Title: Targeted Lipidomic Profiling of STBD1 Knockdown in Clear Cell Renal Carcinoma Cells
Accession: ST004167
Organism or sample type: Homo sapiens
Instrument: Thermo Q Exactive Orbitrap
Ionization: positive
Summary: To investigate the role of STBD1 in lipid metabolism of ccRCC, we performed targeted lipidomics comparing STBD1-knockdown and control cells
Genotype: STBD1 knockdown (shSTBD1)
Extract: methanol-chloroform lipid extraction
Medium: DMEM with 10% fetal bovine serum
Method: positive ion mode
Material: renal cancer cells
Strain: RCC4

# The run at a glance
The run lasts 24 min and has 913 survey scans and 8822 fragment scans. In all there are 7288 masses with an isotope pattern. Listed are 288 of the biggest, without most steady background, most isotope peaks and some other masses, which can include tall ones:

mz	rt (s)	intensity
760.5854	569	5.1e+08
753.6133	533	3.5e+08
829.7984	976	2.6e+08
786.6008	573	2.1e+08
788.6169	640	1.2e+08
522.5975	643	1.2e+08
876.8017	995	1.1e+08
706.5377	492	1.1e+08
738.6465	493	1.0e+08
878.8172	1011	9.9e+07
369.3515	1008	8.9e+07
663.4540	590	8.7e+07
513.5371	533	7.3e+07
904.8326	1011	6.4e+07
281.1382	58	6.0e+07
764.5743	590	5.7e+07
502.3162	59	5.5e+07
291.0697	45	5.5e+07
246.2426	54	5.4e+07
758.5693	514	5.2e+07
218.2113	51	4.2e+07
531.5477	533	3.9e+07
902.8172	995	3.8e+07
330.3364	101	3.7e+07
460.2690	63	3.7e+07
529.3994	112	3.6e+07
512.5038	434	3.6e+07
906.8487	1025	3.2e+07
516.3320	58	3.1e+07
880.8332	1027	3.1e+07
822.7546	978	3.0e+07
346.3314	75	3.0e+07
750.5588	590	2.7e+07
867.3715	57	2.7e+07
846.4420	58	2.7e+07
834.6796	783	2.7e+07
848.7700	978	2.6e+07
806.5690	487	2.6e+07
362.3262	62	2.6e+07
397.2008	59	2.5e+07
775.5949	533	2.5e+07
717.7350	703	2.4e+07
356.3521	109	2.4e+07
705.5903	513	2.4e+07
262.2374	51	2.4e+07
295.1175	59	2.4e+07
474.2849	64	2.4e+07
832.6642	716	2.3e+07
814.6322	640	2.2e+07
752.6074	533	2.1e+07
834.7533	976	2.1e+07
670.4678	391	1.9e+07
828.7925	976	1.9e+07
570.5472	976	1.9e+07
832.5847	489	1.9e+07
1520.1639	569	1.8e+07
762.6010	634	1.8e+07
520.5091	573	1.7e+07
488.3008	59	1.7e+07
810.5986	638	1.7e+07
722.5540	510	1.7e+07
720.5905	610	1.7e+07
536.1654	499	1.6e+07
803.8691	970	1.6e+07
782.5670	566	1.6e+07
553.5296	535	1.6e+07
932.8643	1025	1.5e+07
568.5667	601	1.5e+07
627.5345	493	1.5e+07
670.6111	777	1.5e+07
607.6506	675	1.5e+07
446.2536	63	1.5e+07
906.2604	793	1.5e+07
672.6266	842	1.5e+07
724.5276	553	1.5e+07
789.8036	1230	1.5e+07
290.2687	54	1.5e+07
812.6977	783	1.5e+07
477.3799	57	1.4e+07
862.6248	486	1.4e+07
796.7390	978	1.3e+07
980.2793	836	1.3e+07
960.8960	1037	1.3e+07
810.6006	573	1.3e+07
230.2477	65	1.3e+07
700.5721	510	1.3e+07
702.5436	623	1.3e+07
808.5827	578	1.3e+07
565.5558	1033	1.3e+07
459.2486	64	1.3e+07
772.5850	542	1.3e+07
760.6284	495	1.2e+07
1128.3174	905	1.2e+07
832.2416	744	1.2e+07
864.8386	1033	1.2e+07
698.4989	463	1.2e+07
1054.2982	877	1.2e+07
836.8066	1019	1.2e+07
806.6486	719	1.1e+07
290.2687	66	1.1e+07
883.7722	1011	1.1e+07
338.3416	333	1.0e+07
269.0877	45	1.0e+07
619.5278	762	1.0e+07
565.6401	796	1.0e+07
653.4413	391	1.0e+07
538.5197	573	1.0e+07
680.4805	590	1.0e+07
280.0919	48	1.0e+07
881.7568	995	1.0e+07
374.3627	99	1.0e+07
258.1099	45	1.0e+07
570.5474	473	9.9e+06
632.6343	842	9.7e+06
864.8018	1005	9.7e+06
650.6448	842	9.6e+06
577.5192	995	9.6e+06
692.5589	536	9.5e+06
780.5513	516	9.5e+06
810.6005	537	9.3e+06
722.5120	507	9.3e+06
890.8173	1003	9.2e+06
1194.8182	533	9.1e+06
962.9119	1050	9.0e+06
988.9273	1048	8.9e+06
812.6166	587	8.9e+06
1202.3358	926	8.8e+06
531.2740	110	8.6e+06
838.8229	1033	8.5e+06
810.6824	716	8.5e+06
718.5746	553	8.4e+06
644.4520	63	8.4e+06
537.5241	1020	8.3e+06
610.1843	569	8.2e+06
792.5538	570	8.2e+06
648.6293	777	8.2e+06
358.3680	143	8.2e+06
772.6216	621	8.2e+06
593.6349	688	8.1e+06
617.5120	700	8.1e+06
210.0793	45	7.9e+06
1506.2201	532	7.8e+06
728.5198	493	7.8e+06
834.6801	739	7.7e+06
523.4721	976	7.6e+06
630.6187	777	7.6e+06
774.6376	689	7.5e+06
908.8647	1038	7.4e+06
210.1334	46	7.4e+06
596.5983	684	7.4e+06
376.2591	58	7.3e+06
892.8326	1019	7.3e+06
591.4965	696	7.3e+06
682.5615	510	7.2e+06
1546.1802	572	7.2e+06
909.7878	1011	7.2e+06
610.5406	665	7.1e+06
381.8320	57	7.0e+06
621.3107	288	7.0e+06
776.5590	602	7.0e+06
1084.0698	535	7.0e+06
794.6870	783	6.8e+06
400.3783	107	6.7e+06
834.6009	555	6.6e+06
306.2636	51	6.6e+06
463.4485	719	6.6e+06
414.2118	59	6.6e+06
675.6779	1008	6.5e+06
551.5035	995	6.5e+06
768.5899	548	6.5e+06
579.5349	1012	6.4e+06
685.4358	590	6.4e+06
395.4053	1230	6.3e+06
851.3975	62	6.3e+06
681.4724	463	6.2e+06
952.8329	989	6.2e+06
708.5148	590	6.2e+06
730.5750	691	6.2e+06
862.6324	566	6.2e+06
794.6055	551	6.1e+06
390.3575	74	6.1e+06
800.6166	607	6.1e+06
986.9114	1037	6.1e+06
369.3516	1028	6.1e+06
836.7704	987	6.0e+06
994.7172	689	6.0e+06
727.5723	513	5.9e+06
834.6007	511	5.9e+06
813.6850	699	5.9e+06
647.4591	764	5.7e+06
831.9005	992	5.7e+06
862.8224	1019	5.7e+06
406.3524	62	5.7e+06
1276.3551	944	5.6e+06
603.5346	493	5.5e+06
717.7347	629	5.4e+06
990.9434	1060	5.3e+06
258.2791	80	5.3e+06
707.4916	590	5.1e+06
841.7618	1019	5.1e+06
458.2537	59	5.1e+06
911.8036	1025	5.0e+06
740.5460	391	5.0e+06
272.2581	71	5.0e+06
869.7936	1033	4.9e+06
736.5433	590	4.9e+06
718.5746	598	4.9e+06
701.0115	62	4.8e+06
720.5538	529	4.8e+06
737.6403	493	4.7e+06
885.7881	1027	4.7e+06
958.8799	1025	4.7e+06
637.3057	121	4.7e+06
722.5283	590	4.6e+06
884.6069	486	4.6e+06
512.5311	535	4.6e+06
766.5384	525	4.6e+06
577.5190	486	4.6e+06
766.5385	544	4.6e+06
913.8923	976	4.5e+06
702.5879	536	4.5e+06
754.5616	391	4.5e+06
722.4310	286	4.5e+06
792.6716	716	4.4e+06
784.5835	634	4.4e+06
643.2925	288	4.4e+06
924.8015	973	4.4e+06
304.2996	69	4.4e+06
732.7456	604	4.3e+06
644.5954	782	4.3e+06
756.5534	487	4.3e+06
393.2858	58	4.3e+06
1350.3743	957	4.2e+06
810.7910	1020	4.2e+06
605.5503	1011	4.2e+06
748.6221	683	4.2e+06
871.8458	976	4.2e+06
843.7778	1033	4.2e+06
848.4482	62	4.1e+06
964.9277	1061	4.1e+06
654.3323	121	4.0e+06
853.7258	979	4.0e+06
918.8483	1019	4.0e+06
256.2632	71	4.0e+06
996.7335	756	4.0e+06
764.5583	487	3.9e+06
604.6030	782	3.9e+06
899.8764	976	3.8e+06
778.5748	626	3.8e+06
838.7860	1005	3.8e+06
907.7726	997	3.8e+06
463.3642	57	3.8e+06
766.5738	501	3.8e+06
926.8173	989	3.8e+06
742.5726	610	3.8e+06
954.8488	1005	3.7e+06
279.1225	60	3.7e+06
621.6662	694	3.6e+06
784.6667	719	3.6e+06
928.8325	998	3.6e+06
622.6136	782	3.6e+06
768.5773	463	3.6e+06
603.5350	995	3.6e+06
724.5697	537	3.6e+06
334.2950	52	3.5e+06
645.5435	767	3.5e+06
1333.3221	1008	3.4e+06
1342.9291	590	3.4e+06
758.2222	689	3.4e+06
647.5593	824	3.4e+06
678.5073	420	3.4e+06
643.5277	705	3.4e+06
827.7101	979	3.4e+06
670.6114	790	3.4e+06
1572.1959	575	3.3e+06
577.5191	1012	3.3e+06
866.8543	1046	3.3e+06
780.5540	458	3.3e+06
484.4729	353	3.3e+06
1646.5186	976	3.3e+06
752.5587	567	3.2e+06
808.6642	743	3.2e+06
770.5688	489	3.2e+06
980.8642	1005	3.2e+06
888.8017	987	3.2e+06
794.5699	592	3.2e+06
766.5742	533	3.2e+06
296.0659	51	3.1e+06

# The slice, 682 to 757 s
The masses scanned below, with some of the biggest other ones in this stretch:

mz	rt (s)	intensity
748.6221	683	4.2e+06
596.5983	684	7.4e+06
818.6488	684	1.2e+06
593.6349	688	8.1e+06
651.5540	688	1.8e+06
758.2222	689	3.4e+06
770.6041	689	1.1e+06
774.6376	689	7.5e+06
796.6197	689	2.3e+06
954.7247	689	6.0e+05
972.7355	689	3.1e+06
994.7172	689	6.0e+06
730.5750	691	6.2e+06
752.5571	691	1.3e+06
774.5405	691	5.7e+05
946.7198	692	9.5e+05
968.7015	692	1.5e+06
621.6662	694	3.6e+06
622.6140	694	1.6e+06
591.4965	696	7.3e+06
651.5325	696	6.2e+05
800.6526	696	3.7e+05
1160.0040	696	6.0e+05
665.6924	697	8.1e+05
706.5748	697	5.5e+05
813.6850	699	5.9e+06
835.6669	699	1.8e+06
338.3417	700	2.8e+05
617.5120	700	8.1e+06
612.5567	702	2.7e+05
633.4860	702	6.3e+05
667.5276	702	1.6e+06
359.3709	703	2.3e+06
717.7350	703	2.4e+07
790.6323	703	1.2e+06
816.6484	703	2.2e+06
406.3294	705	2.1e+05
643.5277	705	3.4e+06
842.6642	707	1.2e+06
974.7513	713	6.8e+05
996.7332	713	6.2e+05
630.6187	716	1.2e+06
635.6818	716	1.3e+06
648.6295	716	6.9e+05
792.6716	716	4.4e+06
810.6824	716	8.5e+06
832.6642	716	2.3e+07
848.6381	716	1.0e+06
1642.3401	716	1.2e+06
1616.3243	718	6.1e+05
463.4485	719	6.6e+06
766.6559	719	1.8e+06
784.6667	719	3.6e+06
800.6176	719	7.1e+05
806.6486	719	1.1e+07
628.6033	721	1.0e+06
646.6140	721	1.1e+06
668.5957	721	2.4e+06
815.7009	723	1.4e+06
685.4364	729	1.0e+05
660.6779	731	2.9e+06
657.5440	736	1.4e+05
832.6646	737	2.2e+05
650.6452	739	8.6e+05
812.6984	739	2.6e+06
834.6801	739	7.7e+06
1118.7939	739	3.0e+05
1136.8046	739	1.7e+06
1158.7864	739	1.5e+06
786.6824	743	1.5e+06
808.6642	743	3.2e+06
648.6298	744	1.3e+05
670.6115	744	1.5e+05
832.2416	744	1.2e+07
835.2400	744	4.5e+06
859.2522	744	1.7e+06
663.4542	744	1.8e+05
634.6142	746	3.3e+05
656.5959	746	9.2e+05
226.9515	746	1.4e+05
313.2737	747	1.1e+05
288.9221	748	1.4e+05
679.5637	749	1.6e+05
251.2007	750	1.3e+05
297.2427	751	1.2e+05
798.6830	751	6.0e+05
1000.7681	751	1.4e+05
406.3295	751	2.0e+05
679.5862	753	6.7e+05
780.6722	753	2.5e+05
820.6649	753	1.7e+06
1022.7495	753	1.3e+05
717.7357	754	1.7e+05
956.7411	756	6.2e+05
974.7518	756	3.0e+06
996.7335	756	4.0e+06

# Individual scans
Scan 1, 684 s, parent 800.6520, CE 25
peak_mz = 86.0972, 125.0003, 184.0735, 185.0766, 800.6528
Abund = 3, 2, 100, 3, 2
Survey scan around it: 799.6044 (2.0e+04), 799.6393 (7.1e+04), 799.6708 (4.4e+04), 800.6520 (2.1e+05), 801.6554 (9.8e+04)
Likely formula C46H90NO7P ([M+H]+, ion C46H91NO7P+). Estimated probability 0.89. Class: Glycerophospholipids.

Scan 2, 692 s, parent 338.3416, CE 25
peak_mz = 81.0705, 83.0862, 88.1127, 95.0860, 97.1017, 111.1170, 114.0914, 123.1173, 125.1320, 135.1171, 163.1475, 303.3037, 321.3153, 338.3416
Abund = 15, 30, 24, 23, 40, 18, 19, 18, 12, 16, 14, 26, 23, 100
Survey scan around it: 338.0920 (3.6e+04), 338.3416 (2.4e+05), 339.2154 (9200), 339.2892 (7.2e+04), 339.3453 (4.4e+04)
Precursor loses NH3 to 321.3153. Likely formula C22H43NO ([M+H]+, ion C22H44NO+). Estimated probability 0.92. Class: Fatty Acyls.

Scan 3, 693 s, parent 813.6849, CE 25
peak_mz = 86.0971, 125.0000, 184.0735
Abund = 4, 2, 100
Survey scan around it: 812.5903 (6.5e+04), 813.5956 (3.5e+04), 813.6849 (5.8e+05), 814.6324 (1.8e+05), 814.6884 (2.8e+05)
[M+H]+ of SM 42:2;O2, C47H93N2O6P. Estimated probability 0.98.

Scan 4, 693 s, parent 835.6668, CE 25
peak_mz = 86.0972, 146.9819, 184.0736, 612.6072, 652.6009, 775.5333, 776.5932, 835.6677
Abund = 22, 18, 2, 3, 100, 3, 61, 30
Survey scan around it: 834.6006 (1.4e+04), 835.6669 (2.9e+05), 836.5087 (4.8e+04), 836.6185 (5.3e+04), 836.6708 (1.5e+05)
Elutes with scan 3, and the two masses fit one molecule, C47H93N2O6P, as [M+H]+ there and [M+Na]+ here. So this ion is probably C47H93N2NaO6P+.

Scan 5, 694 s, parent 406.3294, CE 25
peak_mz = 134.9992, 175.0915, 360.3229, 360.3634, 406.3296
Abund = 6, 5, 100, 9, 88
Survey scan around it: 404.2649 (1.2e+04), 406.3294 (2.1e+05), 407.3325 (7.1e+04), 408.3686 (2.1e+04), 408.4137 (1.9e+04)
Ion formula probably C23H45NNaO3+. A better scan would help confirm this.

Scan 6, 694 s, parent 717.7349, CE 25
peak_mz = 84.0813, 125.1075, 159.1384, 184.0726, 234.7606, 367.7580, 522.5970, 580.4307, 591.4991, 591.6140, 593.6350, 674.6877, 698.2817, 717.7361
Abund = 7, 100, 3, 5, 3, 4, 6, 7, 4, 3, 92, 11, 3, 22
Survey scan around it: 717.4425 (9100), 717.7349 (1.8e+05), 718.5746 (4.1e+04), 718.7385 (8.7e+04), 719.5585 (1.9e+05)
Small ions: 125.1075 C7H13N2+, 84.0813 C5H10N+. No formula scored well. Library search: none.

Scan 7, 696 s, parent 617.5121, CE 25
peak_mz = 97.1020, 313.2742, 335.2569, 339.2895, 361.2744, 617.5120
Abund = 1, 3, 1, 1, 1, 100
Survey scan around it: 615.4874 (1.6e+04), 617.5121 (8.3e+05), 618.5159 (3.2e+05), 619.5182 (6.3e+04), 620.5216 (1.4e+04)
Ion formula probably C37H70NaO5+.

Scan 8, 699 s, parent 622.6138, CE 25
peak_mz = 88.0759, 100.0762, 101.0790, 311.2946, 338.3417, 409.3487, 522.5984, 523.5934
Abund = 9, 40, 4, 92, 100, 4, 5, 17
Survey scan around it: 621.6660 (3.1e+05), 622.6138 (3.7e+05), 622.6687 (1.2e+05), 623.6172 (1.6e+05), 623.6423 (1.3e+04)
Small ions: 100.0762 C5H10NO+, 88.0759 C4H10NO+. No formula scored well. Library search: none.

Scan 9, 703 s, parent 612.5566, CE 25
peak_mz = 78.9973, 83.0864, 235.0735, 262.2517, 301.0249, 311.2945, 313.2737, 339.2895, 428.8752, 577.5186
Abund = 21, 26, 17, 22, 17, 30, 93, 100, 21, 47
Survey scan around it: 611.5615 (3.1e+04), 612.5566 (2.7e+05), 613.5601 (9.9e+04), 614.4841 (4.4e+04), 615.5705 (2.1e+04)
Appears at about the same time as scan 7, and together they fit one molecule, C37H70O5, as [M+Na]+ there and [M+NH4]+ here. [M+NH4]+ of DG 16:0_18:1, C37H70O5 (rule-based lipid annotation). Chain lengths come from the fragments; sn-positions and double-bond positions are open.

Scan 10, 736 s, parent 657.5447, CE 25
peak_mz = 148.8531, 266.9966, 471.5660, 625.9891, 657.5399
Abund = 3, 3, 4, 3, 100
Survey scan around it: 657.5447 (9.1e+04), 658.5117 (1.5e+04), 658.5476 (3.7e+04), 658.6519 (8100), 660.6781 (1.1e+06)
Likely inorganic or metal-containing ion. Estimated probability 0.65.

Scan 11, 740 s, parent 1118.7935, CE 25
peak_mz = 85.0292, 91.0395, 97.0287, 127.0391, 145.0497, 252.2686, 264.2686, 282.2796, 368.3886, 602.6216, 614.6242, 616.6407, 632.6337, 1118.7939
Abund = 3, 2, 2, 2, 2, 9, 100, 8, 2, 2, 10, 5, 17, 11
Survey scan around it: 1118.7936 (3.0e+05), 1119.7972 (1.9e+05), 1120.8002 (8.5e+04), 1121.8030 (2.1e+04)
The ion is C60H112NO17+.

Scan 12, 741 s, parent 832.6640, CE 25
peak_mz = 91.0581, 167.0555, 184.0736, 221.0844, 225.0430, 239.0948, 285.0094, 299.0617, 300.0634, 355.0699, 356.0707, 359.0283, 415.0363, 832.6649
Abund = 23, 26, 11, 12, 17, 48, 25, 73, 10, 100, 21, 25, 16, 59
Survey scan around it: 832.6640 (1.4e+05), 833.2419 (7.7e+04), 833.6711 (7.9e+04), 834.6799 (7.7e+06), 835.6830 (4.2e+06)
Likely siloxane background ion. Estimated probability 0.95.

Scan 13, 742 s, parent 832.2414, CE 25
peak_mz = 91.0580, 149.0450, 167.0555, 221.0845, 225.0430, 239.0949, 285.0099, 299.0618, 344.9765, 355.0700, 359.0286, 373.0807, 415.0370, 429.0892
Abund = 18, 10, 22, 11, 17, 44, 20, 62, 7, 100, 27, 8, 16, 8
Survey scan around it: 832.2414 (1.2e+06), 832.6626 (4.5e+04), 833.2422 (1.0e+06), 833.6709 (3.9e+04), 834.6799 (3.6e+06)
Likely siloxane background ion. Estimated probability 0.95.

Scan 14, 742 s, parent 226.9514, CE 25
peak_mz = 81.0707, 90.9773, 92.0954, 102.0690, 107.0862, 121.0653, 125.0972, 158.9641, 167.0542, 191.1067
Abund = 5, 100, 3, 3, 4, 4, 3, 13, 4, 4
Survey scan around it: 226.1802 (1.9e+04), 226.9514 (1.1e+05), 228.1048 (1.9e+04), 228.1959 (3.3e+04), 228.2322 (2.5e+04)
Likely salt cluster ion. Estimated probability 0.97.

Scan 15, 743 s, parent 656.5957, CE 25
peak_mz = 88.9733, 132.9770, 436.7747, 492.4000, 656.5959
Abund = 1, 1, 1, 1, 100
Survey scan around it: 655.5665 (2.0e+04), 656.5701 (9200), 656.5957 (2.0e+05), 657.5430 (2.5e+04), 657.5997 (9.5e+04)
Likely inorganic or metal-containing ion. Estimated probability 0.65.

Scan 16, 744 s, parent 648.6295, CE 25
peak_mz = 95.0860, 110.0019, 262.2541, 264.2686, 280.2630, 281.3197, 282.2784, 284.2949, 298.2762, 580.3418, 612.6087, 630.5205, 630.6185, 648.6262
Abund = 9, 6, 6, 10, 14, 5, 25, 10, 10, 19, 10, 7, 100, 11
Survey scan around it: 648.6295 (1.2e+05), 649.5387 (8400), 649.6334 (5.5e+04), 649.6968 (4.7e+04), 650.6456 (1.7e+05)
The ion is C42H82NO3+. A better scan would help confirm this.

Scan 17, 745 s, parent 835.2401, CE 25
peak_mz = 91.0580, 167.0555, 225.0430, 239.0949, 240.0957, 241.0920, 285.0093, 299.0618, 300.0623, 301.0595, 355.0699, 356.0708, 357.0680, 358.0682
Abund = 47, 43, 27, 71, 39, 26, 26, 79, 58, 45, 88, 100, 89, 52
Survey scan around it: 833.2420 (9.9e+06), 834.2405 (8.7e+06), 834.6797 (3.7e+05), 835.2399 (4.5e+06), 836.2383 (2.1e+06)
No formula scored well. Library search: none.

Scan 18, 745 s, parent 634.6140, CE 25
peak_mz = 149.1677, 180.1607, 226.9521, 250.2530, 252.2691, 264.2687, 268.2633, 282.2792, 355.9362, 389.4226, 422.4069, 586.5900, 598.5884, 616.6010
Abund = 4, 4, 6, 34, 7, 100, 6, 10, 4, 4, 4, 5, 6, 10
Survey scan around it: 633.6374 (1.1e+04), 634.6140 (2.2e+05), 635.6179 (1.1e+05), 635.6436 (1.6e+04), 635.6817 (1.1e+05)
Cer 41:2;O2, C41H79NO3, [M+H]+; ceramide by its class-specific fragments.

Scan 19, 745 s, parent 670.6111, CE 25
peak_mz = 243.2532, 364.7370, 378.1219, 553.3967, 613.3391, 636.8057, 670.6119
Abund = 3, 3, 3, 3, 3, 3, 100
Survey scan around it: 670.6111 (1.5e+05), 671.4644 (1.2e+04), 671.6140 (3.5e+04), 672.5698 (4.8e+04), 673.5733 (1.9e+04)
The ion is C42H81NNaO3+. Another ion of the same compound would help confirm this.

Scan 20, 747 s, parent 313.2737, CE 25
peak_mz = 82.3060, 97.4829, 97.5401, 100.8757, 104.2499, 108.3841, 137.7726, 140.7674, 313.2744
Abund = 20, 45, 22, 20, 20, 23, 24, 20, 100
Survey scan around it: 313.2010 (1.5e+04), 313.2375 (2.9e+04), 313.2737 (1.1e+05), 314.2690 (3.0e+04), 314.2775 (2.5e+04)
Ion formula probably C19H37O3+. A better scan would help confirm this. Much of the strong signal is not assigned to this ion.

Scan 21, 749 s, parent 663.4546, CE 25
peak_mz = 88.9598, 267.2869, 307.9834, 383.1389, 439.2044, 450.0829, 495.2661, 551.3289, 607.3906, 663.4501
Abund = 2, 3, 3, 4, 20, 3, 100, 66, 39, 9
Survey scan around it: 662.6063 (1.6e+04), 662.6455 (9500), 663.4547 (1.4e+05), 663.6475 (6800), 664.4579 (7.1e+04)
Likely Tris(2,4-di-tert-butylphenyl)phosphate, CC(C)(C)c1ccc(OP(=O)(Oc2ccc(C(C)(C)C)cc2C(C)(C)C)Oc2ccc(C(C)(C)C)cc2C(C)(C)C)c(C(C)(C)C)c1 (C42H63O4P, [M+H]+).

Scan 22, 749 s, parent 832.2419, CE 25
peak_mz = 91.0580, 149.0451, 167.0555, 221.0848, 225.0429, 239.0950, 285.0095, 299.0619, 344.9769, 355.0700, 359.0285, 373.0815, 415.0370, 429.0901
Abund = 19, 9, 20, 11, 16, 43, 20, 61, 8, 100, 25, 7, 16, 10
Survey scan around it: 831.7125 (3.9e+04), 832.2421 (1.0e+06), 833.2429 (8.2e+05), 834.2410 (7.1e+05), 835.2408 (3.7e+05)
Likely siloxane background ion. Estimated probability 0.95.

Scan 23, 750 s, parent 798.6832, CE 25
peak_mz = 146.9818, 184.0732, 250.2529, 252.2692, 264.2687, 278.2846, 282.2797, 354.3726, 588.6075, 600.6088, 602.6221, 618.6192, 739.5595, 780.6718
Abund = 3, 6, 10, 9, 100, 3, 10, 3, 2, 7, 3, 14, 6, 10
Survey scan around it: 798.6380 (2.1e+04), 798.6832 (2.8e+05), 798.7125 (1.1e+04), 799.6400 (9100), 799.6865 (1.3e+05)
hexosylceramide; HexCer 18:1;O2/23:0; C47H91NO8; [M+H]+.

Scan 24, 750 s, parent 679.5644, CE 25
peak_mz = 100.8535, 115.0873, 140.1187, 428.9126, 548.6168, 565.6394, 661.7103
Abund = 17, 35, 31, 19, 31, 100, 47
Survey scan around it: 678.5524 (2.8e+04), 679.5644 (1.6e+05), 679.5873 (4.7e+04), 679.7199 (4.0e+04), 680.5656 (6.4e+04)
Likely inorganic or metal-containing ion. Estimated probability 0.80.

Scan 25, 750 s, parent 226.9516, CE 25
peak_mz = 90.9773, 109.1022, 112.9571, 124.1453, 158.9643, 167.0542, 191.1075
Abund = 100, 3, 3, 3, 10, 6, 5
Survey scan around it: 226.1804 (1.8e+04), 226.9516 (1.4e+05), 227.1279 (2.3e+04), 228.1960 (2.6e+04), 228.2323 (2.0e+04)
Likely salt cluster ion. Estimated probability 0.97.

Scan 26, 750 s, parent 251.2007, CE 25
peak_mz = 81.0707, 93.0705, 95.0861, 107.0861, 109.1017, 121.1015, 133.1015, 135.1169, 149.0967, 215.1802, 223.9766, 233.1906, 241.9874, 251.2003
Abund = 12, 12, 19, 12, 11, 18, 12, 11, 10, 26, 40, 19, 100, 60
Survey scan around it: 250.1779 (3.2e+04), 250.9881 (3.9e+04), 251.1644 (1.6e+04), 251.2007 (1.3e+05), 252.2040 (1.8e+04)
Precursor loses H2O to 233.1906, 2 H2O to 215.1802. The ion is C16H27O2+. Estimated probability 0.91.

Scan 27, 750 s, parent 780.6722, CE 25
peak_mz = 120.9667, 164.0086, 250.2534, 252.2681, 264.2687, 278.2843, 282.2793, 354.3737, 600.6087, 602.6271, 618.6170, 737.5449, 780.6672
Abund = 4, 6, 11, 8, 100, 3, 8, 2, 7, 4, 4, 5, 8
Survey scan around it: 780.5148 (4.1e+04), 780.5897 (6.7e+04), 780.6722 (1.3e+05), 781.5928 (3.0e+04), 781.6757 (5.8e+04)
Appears at about the same time as scan 23, and together they fit one molecule, C47H91NO8, as [M+H]+ there and [M+H-H2O]+ here. The ion is then C47H90NO7+.

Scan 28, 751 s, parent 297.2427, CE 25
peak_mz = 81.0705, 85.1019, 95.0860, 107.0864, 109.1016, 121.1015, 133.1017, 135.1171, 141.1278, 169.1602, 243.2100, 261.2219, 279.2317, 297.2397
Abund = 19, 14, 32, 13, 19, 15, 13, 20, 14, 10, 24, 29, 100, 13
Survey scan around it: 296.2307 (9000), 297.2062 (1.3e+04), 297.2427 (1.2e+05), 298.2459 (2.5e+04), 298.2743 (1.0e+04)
Precursor loses 2 H2O to 261.2219. The ion is C18H33O3+. Estimated probability 1.00.

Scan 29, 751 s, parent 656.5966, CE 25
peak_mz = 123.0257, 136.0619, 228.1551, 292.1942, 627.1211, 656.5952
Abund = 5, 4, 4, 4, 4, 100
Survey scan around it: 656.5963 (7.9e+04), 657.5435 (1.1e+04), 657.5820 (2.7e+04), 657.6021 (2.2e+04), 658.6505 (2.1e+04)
Elutes with scan 18, and the two masses fit one molecule, C41H79NO3, as [M+H]+ there and [M+Na]+ here. The ion is then C41H79NNaO3+.

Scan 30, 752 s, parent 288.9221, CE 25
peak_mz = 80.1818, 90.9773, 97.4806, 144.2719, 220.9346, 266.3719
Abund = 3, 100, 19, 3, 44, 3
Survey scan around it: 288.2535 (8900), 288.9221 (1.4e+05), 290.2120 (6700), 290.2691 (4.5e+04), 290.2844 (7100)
Likely inorganic or metal-containing ion. A better scan would help confirm this. Estimated probability 0.78.

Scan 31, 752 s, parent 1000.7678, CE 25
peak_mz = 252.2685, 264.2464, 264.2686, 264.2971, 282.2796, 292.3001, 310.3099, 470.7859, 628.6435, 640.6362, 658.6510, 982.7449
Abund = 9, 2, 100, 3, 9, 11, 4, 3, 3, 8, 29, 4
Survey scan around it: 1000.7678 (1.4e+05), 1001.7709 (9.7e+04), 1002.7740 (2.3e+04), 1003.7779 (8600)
The ion is C56H106NO13+.

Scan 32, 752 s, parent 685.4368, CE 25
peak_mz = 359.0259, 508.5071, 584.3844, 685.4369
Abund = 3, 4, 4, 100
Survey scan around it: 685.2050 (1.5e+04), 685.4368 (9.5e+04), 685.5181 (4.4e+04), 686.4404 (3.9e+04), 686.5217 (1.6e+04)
The ion is C42H63NaO4P+. Another ion of the same compound would help confirm this.

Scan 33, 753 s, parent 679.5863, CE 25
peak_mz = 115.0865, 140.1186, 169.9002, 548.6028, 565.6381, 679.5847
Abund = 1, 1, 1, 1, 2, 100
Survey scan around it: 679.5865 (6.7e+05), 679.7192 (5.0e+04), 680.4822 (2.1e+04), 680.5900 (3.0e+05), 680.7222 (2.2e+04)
Likely inorganic or metal-containing ion. Estimated probability 0.65.

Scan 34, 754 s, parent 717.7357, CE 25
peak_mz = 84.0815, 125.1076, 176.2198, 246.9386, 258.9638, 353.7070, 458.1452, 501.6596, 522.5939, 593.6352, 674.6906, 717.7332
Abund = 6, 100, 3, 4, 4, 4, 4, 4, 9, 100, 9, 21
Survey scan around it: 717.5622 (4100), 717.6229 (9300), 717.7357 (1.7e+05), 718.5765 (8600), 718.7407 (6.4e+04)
Small ions: 125.1076 C7H13N2+, 84.0815 C5H10N+. Formula candidates: C46H93N4O+, score 0.18. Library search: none.

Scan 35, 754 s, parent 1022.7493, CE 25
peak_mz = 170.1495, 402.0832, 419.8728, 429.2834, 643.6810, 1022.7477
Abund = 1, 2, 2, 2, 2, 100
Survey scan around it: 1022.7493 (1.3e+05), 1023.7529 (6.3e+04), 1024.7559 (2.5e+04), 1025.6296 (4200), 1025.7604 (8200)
The ion is C56H105NNaO13+. Another ion of the same compound would help confirm this.

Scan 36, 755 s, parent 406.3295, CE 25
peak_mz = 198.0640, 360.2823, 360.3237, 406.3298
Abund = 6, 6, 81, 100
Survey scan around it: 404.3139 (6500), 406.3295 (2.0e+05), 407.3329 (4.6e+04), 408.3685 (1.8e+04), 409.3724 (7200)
The ion is C23H45NNaO3+.

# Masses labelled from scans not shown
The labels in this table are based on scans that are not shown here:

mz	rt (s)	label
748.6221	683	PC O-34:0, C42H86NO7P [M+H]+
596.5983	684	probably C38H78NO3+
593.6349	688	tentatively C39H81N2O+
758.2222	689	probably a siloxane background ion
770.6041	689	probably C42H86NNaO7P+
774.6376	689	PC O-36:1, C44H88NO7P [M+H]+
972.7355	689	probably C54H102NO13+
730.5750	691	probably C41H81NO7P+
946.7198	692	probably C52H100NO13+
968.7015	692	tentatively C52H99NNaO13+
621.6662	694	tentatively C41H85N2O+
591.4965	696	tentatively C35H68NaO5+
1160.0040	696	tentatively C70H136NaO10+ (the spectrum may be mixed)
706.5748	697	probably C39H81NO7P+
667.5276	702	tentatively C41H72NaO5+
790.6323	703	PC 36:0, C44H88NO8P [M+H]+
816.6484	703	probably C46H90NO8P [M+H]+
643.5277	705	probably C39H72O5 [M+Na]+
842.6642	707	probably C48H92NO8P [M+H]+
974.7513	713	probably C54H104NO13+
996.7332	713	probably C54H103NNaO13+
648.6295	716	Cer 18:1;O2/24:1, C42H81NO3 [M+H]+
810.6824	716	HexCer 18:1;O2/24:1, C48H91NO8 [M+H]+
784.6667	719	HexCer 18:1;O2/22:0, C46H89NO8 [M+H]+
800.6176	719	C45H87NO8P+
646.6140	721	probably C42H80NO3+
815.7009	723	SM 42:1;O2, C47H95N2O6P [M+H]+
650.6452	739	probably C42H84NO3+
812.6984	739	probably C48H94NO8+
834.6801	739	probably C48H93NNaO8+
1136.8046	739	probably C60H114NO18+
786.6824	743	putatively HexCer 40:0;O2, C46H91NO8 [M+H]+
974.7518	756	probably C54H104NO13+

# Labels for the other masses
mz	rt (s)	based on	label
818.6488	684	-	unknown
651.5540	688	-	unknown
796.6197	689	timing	probably [M+Na]+ of the molecule that gives 774.6376 (PC O-36:1)
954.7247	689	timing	probably [M+H-H2O]+ of the molecule that gives 972.7355 (C54H101NO13)
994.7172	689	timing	probably [M+Na]+ of the molecule that gives 972.7355 (C54H101NO13)
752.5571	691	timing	probably [M+Na]+ of the molecule that gives 730.5750 (C41H80NO7P)
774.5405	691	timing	probably [M+2Na-H]+ of the molecule that gives 730.5750 (C41H80NO7P)
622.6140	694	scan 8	unknown
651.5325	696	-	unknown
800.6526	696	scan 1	probably C46H90NO7P [M+H]+
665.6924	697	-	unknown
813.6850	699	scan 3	SM 42:2;O2, C47H93N2O6P [M+H]+
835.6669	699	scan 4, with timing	probably [M+Na]+ of the molecule that gives 813.6850 (SM 42:2;O2)
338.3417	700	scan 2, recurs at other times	probably C22H43NO [M+H]+ (perhaps background, or a peak's tail)
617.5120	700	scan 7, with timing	probably [M+Na]+ of the molecule that gives 612.5567 (DG 16:0_18:1)
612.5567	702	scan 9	DG 16:0_18:1, C37H70O5 [M+NH4]+
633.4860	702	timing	probably [M+K]+ of the molecule that gives 612.5567 (DG 16:0_18:1)
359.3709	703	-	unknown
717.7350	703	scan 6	unknown
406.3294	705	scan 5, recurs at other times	tentatively C23H45NNaO3+ (perhaps background, or a peak's tail)
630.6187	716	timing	probably [M+H-H2O]+ of the molecule that gives 648.6295 (Cer 18:1;O2/24:1)
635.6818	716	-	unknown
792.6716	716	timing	probably [M+H-H2O]+ of the molecule that gives 810.6824 (HexCer 18:1;O2/24:1)
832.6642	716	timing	probably [M+Na]+ of the molecule that gives 810.6824 (HexCer 18:1;O2/24:1)
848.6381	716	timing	probably [M+K]+ of the molecule that gives 810.6824 (HexCer 18:1;O2/24:1)
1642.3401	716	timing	probably [2M+Na]+ of the molecule that gives 810.6824 (HexCer 18:1;O2/24:1)
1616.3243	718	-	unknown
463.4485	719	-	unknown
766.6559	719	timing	probably [M+H-H2O]+ of the molecule that gives 784.6667 (HexCer 18:1;O2/22:0)
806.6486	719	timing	probably [M+Na]+ of the molecule that gives 784.6667 (HexCer 18:1;O2/22:0)
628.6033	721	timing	probably [M+H-H2O]+ of the molecule that gives 646.6140 (C42H79NO3)
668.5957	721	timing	probably [M+Na]+ of the molecule that gives 646.6140 (C42H79NO3)
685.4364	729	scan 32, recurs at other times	probably C42H63NaO4P+ (perhaps background, or a peak's tail)
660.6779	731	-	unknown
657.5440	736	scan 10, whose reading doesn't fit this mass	unknown
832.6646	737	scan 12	probably a siloxane background ion
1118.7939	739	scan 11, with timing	probably [M+H-H2O]+ of the molecule that gives 1136.8046 (C60H113NO18)
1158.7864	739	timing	probably [M+Na]+ of the molecule that gives 1136.8046 (C60H113NO18)
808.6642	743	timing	probably [M+Na]+ of the molecule that gives 786.6824 (putatively HexCer 40:0;O2)
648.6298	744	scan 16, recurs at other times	probably C42H82NO3+ (perhaps background, or a peak's tail)
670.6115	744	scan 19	probably C42H81NNaO3+
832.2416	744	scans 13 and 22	probably a siloxane background ion
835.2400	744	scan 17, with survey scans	probably an isotope peak of 832.2416
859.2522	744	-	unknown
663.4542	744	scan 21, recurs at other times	likely Tris(2,4-di-tert-butylphenyl)phosphate, C42H63O4P [M+H]+, usually a lab contaminant (perhaps background, or a peak's tail)
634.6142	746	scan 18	Cer 41:2;O2, C41H79NO3 [M+H]+
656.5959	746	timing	probably [M+Na]+ of the molecule that gives 634.6142 (Cer 41:2;O2)
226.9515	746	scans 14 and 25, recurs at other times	probably a salt cluster ion (perhaps background, or a peak's tail)
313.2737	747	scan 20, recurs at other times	tentatively C19H37O3+ (the spectrum may be mixed) (perhaps background, or a peak's tail)
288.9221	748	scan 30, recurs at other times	probably an inorganic or metal-containing ion (perhaps background, or a peak's tail)
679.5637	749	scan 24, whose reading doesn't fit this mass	unknown
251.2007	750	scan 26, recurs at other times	C16H27O2+ (perhaps background, or a peak's tail)
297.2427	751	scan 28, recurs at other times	C18H33O3+ (perhaps background, or a peak's tail)
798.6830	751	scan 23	HexCer 18:1;O2/23:0, C47H91NO8 [M+H]+
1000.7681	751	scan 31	probably C56H106NO13+
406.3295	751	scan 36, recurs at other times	probably C23H45NNaO3+ (perhaps background, or a peak's tail)
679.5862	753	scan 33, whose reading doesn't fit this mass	unknown
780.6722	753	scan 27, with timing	probably [M+H-H2O]+ of the molecule that gives 798.6830 (HexCer 18:1;O2/23:0)
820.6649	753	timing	probably [M+Na]+ of the molecule that gives 798.6830 (HexCer 18:1;O2/23:0)
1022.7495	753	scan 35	probably C56H105NNaO13+
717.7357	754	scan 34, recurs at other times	unknown (perhaps background, or a peak's tail)
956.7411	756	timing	probably [M+H-H2O]+ of the molecule that gives 974.7518 (C54H103NO13)
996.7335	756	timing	probably [M+Na]+ of the molecule that gives 974.7518 (C54H103NO13)

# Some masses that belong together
- At 689 s, 2 masses probably come from one molecule, PC O-36:1 (C44H88NO7P): 774.6376 [M+H]+ and 796.6197 [M+Na]+.
- At 689 s, 3 masses probably come from one molecule, C54H101NO13: 972.7355 [M+H]+, 994.7172 [M+Na]+ and 954.7247 [M+H-H2O]+.
- At 691 s, 3 masses probably come from one molecule, C41H80NO7P: 730.5750 [M+H]+, 752.5571 [M+Na]+ and 774.5405 [M+2Na-H]+.
- At 699 s, 2 masses probably come from one molecule, SM 42:2;O2 (C47H93N2O6P): 813.6850 [M+H]+ and 835.6669 [M+Na]+.
- At 702 s, 3 masses probably come from one molecule, DG 16:0_18:1 (C37H70O5): 612.5567 [M+NH4]+, 617.5120 [M+Na]+ and 633.4860 [M+K]+.
- At 716 s, 5 masses probably come from one molecule, HexCer 18:1;O2/24:1 (C48H91NO8): 810.6824 [M+H]+, 832.6642 [M+Na]+, 848.6381 [M+K]+, 792.6716 [M+H-H2O]+ and 1642.3401 [2M+Na]+.
- At 716 s, 2 masses probably come from one molecule, Cer 18:1;O2/24:1 (C42H81NO3): 648.6295 [M+H]+ and 630.6187 [M+H-H2O]+.
- At 719 s, 3 masses probably come from one molecule, HexCer 18:1;O2/22:0 (C46H89NO8): 784.6667 [M+H]+, 806.6486 [M+Na]+ and 766.6559 [M+H-H2O]+.
- At 721 s, 3 masses probably come from one molecule, C42H79NO3: 646.6140 [M+H]+, 668.5957 [M+Na]+ and 628.6033 [M+H-H2O]+.
- At 739 s, 3 masses probably come from one molecule, C60H113NO18: 1136.8046 [M+H]+, 1158.7864 [M+Na]+ and 1118.7939 [M+H-H2O]+.
- At 743 s, 2 masses probably come from one molecule, putatively HexCer 40:0;O2 (C46H91NO8): 786.6824 [M+H]+ and 808.6642 [M+Na]+.
- At 746 s, 2 masses probably come from one molecule, Cer 41:2;O2 (C41H79NO3): 634.6142 [M+H]+ and 656.5959 [M+Na]+.
- At 751 s, 3 masses probably come from one molecule, HexCer 18:1;O2/23:0 (C47H91NO8): 798.6830 [M+H]+, 820.6649 [M+Na]+ and 780.6722 [M+H-H2O]+.
- At 756 s, 3 masses probably come from one molecule, C54H103NO13: 974.7518 [M+H]+, 996.7335 [M+Na]+ and 956.7411 [M+H-H2O]+.